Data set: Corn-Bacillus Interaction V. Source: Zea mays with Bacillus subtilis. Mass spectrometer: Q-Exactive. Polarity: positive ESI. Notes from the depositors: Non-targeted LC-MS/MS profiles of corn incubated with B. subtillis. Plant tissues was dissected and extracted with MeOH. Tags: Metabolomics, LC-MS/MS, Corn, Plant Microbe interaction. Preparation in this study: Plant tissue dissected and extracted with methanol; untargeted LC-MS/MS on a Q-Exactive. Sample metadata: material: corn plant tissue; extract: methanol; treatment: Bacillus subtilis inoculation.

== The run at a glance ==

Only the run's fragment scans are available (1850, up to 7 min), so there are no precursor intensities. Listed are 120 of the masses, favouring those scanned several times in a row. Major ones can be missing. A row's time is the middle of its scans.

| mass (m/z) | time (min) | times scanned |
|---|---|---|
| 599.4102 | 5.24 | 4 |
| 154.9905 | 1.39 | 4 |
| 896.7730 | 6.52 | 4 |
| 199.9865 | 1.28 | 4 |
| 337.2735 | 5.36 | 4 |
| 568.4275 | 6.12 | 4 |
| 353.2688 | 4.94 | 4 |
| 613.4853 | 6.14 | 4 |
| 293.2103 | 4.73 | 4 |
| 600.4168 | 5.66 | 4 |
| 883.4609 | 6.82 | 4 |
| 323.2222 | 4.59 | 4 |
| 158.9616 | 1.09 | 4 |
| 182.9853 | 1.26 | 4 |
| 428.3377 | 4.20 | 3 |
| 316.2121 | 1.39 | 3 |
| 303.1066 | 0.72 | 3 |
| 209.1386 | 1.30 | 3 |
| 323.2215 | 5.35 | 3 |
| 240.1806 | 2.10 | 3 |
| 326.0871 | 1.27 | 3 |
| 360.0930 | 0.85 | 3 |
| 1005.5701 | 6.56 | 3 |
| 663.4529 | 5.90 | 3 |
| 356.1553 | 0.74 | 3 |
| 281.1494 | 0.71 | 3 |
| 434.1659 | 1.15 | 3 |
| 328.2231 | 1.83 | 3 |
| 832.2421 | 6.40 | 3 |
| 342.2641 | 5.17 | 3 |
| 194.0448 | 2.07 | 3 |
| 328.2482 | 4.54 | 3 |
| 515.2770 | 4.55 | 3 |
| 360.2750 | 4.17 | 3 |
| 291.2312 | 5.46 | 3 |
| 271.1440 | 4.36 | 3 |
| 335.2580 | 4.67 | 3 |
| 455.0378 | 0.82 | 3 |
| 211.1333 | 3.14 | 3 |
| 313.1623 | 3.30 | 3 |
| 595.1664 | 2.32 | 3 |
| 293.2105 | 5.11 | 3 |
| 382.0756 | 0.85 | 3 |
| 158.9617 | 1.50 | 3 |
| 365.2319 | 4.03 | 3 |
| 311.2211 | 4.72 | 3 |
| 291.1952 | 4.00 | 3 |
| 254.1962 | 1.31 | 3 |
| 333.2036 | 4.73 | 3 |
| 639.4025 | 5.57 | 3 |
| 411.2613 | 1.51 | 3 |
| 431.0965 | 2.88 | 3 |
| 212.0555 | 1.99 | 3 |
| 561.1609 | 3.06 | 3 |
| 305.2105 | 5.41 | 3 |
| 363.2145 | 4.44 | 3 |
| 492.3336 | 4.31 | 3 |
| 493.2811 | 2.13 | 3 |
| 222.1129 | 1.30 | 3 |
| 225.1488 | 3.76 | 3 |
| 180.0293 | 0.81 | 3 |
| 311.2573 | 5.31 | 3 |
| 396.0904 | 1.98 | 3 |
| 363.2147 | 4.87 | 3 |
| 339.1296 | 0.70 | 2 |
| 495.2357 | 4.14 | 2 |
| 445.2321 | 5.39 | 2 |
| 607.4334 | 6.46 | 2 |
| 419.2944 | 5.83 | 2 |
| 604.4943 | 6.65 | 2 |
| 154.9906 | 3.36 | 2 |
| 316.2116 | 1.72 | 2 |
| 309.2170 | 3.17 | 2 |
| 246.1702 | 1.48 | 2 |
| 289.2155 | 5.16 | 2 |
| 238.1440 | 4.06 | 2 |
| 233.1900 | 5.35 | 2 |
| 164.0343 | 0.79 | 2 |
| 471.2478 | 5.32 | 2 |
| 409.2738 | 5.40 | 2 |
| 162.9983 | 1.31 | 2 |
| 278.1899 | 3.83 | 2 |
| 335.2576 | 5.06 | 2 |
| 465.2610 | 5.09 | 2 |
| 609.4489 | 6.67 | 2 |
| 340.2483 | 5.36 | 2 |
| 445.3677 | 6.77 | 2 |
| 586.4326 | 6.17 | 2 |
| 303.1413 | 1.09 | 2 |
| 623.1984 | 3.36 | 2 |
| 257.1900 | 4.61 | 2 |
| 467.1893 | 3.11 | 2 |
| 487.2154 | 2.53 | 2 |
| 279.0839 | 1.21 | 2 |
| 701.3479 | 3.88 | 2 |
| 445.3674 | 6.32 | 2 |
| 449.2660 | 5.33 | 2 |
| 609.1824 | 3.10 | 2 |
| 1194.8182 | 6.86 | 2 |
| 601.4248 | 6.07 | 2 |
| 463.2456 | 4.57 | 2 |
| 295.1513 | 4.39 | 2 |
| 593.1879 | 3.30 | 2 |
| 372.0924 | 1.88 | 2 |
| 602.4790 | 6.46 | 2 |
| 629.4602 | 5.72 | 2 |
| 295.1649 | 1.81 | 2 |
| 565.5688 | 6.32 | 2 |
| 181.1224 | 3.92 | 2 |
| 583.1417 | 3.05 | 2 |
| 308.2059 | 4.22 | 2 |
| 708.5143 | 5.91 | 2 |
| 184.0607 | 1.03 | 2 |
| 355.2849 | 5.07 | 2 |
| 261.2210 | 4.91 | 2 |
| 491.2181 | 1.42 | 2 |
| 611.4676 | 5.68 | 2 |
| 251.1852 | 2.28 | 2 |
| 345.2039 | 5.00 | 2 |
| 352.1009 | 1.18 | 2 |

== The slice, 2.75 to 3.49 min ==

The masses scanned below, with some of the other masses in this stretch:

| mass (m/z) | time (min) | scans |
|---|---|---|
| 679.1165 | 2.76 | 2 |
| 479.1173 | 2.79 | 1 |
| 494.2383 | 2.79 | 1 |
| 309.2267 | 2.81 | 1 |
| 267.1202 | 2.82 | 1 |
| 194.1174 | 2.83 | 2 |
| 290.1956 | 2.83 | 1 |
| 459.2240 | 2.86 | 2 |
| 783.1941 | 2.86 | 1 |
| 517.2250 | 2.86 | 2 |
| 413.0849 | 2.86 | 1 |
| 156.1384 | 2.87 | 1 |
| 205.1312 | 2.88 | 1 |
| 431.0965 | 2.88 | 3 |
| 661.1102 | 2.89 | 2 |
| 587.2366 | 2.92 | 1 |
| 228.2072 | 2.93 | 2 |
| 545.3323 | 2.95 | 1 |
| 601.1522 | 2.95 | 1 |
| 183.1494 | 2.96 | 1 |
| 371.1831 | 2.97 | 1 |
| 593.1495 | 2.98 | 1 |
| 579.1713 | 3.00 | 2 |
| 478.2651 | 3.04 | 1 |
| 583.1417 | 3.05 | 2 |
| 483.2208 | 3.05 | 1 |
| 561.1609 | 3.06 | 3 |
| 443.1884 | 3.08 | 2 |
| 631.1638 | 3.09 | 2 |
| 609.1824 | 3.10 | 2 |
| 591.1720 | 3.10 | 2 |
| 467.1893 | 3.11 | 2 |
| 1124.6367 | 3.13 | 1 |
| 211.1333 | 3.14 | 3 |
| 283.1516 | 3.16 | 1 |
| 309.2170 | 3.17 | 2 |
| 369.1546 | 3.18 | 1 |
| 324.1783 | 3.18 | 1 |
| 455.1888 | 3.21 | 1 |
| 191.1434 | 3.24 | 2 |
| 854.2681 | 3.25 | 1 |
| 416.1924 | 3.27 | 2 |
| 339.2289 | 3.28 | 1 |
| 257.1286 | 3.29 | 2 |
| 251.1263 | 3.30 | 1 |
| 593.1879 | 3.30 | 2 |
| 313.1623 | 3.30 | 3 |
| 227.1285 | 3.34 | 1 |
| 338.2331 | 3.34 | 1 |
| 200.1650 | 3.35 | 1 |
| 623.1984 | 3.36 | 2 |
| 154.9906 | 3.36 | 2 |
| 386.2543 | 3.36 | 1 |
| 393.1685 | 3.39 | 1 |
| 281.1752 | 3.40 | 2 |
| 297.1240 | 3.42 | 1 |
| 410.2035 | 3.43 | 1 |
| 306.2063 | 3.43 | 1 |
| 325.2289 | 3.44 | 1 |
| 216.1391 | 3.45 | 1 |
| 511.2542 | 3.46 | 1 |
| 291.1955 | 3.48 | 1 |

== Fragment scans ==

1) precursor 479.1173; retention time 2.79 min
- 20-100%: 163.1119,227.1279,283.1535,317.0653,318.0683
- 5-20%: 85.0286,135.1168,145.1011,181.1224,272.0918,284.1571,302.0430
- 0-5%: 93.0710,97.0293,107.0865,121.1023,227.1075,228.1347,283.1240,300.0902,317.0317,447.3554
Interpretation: Ion formula C22H23O12+; adduct and structure open.

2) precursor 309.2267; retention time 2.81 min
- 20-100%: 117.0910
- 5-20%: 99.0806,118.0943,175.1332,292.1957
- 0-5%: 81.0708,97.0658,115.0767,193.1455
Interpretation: [M+H]+ of C15H32O6; a weak lead is PPG (5), CC(O)COC(C)COC(C)COC(C)COC(C)CO or something close to it. Estimated probability 0.52. Likely class: Organooxygen compounds.
Annotated peaks: 175.1332 = C9H19O3+; 117.0910 = C6H13O2+; 99.0806 = C6H11O+
Structure candidates for C15H32O6 [M+H]+, most likely first: PPG (5), CC(O)COC(C)COC(C)COC(C)COC(C)CO: 0.24; OCCCOCCCOCCCOCCCOCCCO: 0.09; CC(O)COCC(C)OC(C)COCC(C)OC(C)CO: 0.03; something else: 0.64

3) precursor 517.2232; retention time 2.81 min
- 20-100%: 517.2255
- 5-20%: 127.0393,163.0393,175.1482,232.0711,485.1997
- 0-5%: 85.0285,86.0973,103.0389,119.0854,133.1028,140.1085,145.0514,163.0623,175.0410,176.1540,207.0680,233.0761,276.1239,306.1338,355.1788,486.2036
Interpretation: Low-mass fragments fit 127.0393 C6H7O3+, 119.0854 C9H11+, 103.0389 C4H7O3+, 86.0973 C5H12N+, 85.0285 C4H5O2+.

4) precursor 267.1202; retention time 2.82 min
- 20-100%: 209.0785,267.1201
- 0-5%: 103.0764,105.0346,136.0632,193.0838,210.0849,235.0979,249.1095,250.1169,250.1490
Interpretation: C12H20NaO5+; most likely C12H20O5 as [M+Na]+. No structure assigned. Estimated probability 0.91.
Annotated peaks: 267.1201 = C12H20NaO5+ (precursor); 249.1095 = C12H18NaO4+; 209.0785 = C9H14NaO4+; 193.0838 = C9H14NaO3+

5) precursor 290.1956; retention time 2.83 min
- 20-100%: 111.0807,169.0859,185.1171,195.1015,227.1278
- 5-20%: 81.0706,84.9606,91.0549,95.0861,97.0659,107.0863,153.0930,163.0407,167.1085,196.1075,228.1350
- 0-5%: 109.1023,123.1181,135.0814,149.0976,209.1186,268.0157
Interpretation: C14H28NO5+; most likely C14H24O5 as [M+NH4]+. No structure assigned. Estimated probability 0.96.
Annotated peaks: 227.1278 = C12H19O4+; 195.1015 = C11H15O3+; 185.1171 = C10H17O3+; 135.0814 = C9H11O+; 111.0807 = C7H11O+; 107.0863 = C8H11+; 95.0861 = C7H11+; 91.0549 = C7H7+; 81.0706 = C6H9+

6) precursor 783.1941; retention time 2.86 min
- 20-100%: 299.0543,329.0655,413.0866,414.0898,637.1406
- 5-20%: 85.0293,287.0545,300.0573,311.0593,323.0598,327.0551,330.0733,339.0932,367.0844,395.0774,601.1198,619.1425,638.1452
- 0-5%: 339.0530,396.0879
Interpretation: C34H39O21+; most likely C34H38O21 as [M+H]+. No structure assigned. Estimated probability 0.87.
Annotated peaks: 637.1406 = C28H29O17+; 619.1425 = C32H27O13+; 601.1198 = C28H25O15+; 413.0866 = C21H17O9+; 395.0774 = C21H15O8+; 339.0932 = C12H19O11+; 329.0655 = C17H13O7+; 327.0551 = C10H15O12+; 323.0598 = C11H15O11+; 311.0593 = C10H15O11+; 299.0543 = C16H11O6+; 287.0545 = C15H11O6+; 85.0293 = C4H5O2+

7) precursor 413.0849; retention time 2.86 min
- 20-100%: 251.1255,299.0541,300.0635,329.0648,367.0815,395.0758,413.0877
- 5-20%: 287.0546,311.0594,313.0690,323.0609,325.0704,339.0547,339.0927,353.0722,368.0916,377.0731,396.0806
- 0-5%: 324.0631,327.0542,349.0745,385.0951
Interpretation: Tentative composition C21H17O9+. Estimated probability 0.63.
Annotated peaks: 413.0877 = C21H17O9+ (precursor); 395.0758 = C21H15O8+; 367.0815 = C20H15O7+; 329.0648 = C17H13O7+; 325.0704 = C18H13O6+; 313.0690 = C17H13O6+; 300.0635 = C16H12O6+•; 299.0541 = C16H11O6+; 287.0546 = C15H11O6+

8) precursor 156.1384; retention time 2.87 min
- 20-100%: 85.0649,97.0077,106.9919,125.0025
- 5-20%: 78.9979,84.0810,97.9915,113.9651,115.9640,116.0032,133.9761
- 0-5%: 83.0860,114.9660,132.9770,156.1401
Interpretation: Tentative composition C9H18NO+. May be an in-source fragment. Some main peaks are unassigned, so the spectrum may be mixed.

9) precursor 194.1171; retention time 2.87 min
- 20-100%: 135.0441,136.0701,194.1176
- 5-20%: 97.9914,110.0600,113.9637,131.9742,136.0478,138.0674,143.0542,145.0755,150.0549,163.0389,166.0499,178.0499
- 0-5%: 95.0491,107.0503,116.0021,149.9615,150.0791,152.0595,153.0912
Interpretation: Tentative composition C11H16NO2+.

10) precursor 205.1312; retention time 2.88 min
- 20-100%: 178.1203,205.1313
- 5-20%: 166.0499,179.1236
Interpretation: Tentative composition C10H18N2NaO+. Estimated probability 0.84.
Annotated peaks: 205.1313 = C10H18N2NaO+ (precursor); 178.1203 = C9H17NNaO+

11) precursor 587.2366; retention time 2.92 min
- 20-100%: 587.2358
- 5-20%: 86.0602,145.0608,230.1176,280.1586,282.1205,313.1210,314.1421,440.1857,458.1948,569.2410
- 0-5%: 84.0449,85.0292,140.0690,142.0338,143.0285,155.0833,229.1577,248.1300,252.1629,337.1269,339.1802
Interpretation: Precursor loses C5H7NO3 to 458.1948. Low-mass fragments fit 145.0608 C5H9N2O3+, 86.0602 C4H8NO+, 85.0292 C4H5O2+, 84.0449 C4H6NO+.

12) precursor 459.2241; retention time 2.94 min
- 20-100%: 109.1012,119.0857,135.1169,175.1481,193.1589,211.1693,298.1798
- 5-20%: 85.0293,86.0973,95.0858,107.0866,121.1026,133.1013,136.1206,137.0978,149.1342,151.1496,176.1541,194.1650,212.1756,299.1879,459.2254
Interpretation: Precursor loses C12H20O10 to 135.1169. Low-mass fragments fit 135.1169 C10H15+, 133.1013 C10H13+, 119.0857 C9H11+, 109.1012 C8H13+, 95.0858 C7H11+, 86.0973 C5H12N+, 85.0293 C4H5O2+.

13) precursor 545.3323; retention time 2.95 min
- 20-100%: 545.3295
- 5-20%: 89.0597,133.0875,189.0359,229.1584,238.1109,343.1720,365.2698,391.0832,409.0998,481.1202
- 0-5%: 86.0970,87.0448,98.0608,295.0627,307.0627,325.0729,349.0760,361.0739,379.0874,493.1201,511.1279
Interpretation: Precursor loses C6H12O6 to 365.2698. Low-mass fragments fit 98.0608 C5H8NO+, 89.0597 C4H9O2+, 87.0448 C4H7O2+, 86.0970 C5H12N+. Often a marker: 89.0597 (polyethylene glycol unit), 86.0970 (leucine or isoleucine immonium); isomers are possible.

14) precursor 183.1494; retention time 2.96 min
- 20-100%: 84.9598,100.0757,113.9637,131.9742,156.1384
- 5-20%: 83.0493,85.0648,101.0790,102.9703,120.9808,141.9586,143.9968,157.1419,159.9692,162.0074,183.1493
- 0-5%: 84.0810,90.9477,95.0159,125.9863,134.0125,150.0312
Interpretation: Ion formula C10H19N2O+; adduct and structure open. This scan alone may not settle the call. Some main peaks are unassigned, so the spectrum may be mixed.

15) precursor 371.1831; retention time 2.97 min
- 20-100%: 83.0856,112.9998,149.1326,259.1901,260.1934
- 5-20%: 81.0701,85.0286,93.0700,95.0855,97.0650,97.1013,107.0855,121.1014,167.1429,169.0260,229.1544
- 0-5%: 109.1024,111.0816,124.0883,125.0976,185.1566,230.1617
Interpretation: Tentative composition C20H28NaO5+. This spectrum alone may not be enough to confirm it.

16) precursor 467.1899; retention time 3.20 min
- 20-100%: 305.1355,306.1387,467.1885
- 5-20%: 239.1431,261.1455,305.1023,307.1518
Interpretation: C21H32NaO10+; most likely C21H32O10 as [M+Na]+. No structure assigned. Estimated probability 0.97.
Annotated peaks: 467.1885 = C21H32NaO10+ (precursor); 307.1518 = C15H24NaO5+; 305.1355 = C15H22NaO5+; 261.1455 = C14H22NaO3+; 239.1431 = C17H19O+

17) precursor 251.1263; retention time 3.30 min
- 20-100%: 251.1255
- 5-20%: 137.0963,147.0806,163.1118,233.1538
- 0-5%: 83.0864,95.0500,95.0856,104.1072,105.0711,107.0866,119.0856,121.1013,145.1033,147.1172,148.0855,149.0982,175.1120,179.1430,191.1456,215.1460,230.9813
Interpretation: C12H20NaO4+; most likely C12H20O4 as [M+Na]+. No structure assigned. Estimated probability 0.91. Likely class: Keto acids and derivatives. Another ion of the same compound would help confirm this.
Annotated peaks: 251.1255 = C12H20NaO4+ (precursor); 175.1120 = C12H15O+; 163.1118 = C11H15O+; 147.1172 = C11H15+; 147.0806 = C10H11O+; 137.0963 = C9H13O+; 121.1013 = C9H13+; 119.0856 = C9H11+; 95.0856 = C7H11+; 95.0500 = C6H7O+; 83.0864 = C6H11+

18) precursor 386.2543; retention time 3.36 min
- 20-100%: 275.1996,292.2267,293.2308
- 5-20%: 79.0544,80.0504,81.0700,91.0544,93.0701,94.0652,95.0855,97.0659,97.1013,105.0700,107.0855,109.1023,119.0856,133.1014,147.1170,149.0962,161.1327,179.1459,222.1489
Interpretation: Ion formula C20H36NO6+; adduct and structure open. Estimated probability 0.94.
Annotated peaks: 292.2267 = C18H30NO2+; 275.1996 = C18H27O2+; 222.1489 = C13H20NO2+; 161.1327 = C12H17+; 149.0962 = C10H13O+; 147.1170 = C11H15+; 133.1014 = C10H13+; 119.0856 = C9H11+; 107.0855 = C8H11+; 105.0700 = C8H9+; 97.1013 = C7H13+; 95.0855 = C7H11+; 94.0652 = C6H8N+; 93.0701 = C7H9+; 91.0544 = C7H7+; 81.0700 = C6H9+; 80.0504 = C5H6N+; 79.0544 = C6H7+

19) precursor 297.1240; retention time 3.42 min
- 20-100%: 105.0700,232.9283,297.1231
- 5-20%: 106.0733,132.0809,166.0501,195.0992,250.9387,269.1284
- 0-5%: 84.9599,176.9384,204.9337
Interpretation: Tentative composition C17H17N2O3+. Estimated probability 0.83.
Annotated peaks: 297.1231 = C17H17N2O3+ (precursor); 269.1284 = C16H17N2O2+; 166.0501 = C8H8NO3+; 132.0809 = C9H10N+; 105.0700 = C8H9+
Structure candidates, most likely first: CCc1cc(=O)oc2nc(CCc3ccccc3)[nH]c(=O)c12 as [M+H]+: 0.05; COc1cc2c(cc1O)N=CC1CC3C=CC=CC3N1C2=O as [M+H]+: 0.04; O=C(O)C1=CC(=CC=NCCc2ccccc2)CC(C(=O)O)N1 as [M+H-H2O]+: 0.04; something else: 0.87

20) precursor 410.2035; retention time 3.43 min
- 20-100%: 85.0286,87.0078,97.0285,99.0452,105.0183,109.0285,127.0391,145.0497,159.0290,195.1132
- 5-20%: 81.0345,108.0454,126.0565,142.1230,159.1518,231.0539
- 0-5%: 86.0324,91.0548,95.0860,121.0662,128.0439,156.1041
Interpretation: C17H32NO10+; most likely C17H28O10 as [M+NH4]+. No structure assigned. Estimated probability 0.90.
Annotated peaks: 159.0290 = C6H7O5+; 145.0497 = C6H9O4+; 127.0391 = C6H7O3+; 109.0285 = C6H5O2+; 105.0183 = C3H5O4+; 97.0285 = C5H5O2+; 91.0548 = C7H7+; 87.0078 = C3H3O3+; 85.0286 = C4H5O2+; 81.0345 = C5H5O+
Structure candidates for C17H28O10 [M+NH4]+, most likely first: CCCCCCCC(=O)OC1OC(COC(=O)CC(=O)O)C(O)C(O)C1O (in silico): 0.19; something else: 0.81

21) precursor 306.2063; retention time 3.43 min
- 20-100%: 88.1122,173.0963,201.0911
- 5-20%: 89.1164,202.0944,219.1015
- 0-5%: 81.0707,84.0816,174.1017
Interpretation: Tentative composition C18H28NO3+. This spectrum alone may not be enough to confirm it. Estimated probability 0.61.
Annotated peaks: 219.1015 = C13H15O3+; 173.0963 = C12H13O+; 88.1122 = C5H14N+; 84.0816 = C5H10N+

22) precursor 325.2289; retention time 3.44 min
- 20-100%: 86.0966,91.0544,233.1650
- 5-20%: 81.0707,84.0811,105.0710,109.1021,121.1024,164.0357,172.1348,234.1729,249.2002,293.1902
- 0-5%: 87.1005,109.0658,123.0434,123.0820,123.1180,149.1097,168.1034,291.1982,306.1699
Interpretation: Low-mass fragments fit 109.1021 C8H13+, 91.0544 C7H7+, 86.0966 C5H12N+, 84.0811 C5H10N+, 81.0707 C6H9+. Often a marker: 91.0544 (benzyl or tropylium), 86.0966 (leucine or isoleucine immonium), 84.0811 (lysine or pipecolate immonium); isomers are possible. Formula candidates: C21H29N2O+ 0.27. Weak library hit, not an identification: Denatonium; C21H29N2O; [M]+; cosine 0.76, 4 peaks.

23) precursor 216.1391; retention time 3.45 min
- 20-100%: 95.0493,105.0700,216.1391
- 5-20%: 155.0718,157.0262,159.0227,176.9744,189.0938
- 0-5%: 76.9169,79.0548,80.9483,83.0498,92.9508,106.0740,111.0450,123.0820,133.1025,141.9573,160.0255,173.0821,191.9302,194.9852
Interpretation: Tentative composition C14H18NO+. Estimated probability 0.69.
Annotated peaks: 216.1391 = C14H18NO+ (precursor); 105.0700 = C8H9+; 95.0493 = C6H7O+; 83.0498 = C5H7O+; 79.0548 = C6H7+

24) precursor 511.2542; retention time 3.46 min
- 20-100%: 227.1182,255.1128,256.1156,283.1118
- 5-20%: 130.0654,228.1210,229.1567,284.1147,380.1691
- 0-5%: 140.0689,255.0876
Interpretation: C27H35N4O6+; most likely C27H34N4O6 as [M+H]+. No structure assigned. Estimated probability 0.94.
Annotated peaks: 255.1128 = C15H15N2O2+; 229.1567 = C14H19N3+•; 227.1182 = C14H15N2O+; 130.0654 = C9H8N+

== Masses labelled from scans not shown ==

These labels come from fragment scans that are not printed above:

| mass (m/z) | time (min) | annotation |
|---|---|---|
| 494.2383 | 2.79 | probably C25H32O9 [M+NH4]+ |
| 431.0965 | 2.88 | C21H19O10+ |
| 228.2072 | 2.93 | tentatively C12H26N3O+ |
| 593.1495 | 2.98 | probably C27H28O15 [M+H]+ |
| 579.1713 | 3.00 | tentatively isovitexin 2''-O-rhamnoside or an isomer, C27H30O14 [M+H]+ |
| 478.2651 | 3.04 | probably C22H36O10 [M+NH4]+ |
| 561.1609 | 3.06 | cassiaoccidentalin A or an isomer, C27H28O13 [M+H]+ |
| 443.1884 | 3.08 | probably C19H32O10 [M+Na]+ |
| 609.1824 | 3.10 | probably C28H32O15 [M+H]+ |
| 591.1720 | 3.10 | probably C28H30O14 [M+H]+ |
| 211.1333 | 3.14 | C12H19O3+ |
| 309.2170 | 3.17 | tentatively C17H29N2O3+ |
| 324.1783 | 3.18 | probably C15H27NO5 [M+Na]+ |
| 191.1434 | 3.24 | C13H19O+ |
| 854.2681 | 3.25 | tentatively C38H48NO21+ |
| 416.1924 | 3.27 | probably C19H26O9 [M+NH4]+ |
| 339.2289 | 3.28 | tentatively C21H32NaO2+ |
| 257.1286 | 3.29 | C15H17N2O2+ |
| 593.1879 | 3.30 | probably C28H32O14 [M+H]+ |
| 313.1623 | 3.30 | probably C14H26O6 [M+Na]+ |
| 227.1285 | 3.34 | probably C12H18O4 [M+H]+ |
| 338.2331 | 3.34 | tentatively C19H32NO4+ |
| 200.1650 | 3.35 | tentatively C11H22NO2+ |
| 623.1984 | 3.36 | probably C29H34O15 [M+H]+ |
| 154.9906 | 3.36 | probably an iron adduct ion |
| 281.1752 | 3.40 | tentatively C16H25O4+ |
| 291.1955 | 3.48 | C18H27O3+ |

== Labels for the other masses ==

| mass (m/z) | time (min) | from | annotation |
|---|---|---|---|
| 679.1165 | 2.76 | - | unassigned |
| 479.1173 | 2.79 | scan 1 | probably C22H23O12+ |
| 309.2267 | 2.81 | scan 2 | tentatively PPG (5) or an isomer, C15H32O6 [M+H]+, usually a lab contaminant |
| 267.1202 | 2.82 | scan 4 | probably C12H20O5 [M+Na]+ |
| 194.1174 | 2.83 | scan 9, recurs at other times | tentatively C11H16NO2+ (perhaps background, or a peak's tail) |
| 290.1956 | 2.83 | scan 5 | probably C14H24O5 [M+NH4]+ |
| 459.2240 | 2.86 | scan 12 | unassigned |
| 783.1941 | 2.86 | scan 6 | probably C34H38O21 [M+H]+ |
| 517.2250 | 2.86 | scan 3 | unassigned |
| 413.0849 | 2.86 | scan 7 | tentatively C21H17O9+ |
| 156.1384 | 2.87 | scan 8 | tentatively C9H18NO+ (the spectrum may be mixed) |
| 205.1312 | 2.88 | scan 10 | tentatively C10H18N2NaO+ |
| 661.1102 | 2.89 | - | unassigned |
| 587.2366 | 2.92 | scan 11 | unassigned |
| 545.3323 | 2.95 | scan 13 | unassigned |
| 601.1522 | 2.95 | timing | probably [M+Na]+ of the molecule that gives 579.1713 (tentatively isovitexin 2''-O-rhamnoside or an isomer) |
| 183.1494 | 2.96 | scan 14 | probably C10H19N2O+ (the spectrum may be mixed) |
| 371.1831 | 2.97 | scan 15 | tentatively C20H28NaO5+ |
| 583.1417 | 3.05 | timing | probably [M+Na]+ of the molecule that gives 561.1609 (cassiaoccidentalin A or an isomer) |
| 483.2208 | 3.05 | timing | probably [M+Na]+ of the molecule that gives 478.2651 (C22H36O10) |
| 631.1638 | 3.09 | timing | probably [M+Na]+ of the molecule that gives 609.1824 (C28H32O15) |
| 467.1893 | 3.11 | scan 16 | probably C21H32O10 [M+Na]+ |
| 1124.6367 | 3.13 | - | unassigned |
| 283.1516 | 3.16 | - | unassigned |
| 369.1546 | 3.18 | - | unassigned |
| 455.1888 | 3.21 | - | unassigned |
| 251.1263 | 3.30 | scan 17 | probably C12H20O4 [M+Na]+ |
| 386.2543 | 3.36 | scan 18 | C20H36NO6+ |
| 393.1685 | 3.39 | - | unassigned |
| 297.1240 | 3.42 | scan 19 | tentatively C17H17N2O3+ |
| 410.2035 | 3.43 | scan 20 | probably C17H28O10 [M+NH4]+ |
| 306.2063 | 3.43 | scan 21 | tentatively C18H28NO3+ |
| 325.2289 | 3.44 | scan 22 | unassigned |
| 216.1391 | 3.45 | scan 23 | tentatively C14H18NO+ |
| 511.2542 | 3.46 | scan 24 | probably C27H34N4O6 [M+H]+ |

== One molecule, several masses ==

- At 3.00 min, 2 masses probably come from one molecule, tentatively isovitexin 2''-O-rhamnoside or an isomer (C27H30O14): 579.1713 [M+H]+ and 601.1522 [M+Na]+.
- At 3.04 min, 2 masses probably come from one molecule, C22H36O10: 478.2651 [M+NH4]+ and 483.2208 [M+Na]+.
- At 3.06 min, 2 masses probably come from one molecule, cassiaoccidentalin A or an isomer (C27H28O13): 561.1609 [M+H]+ and 583.1417 [M+Na]+.
- At 3.10 min, 2 masses probably come from one molecule, C28H32O15: 609.1824 [M+H]+ and 631.1638 [M+Na]+.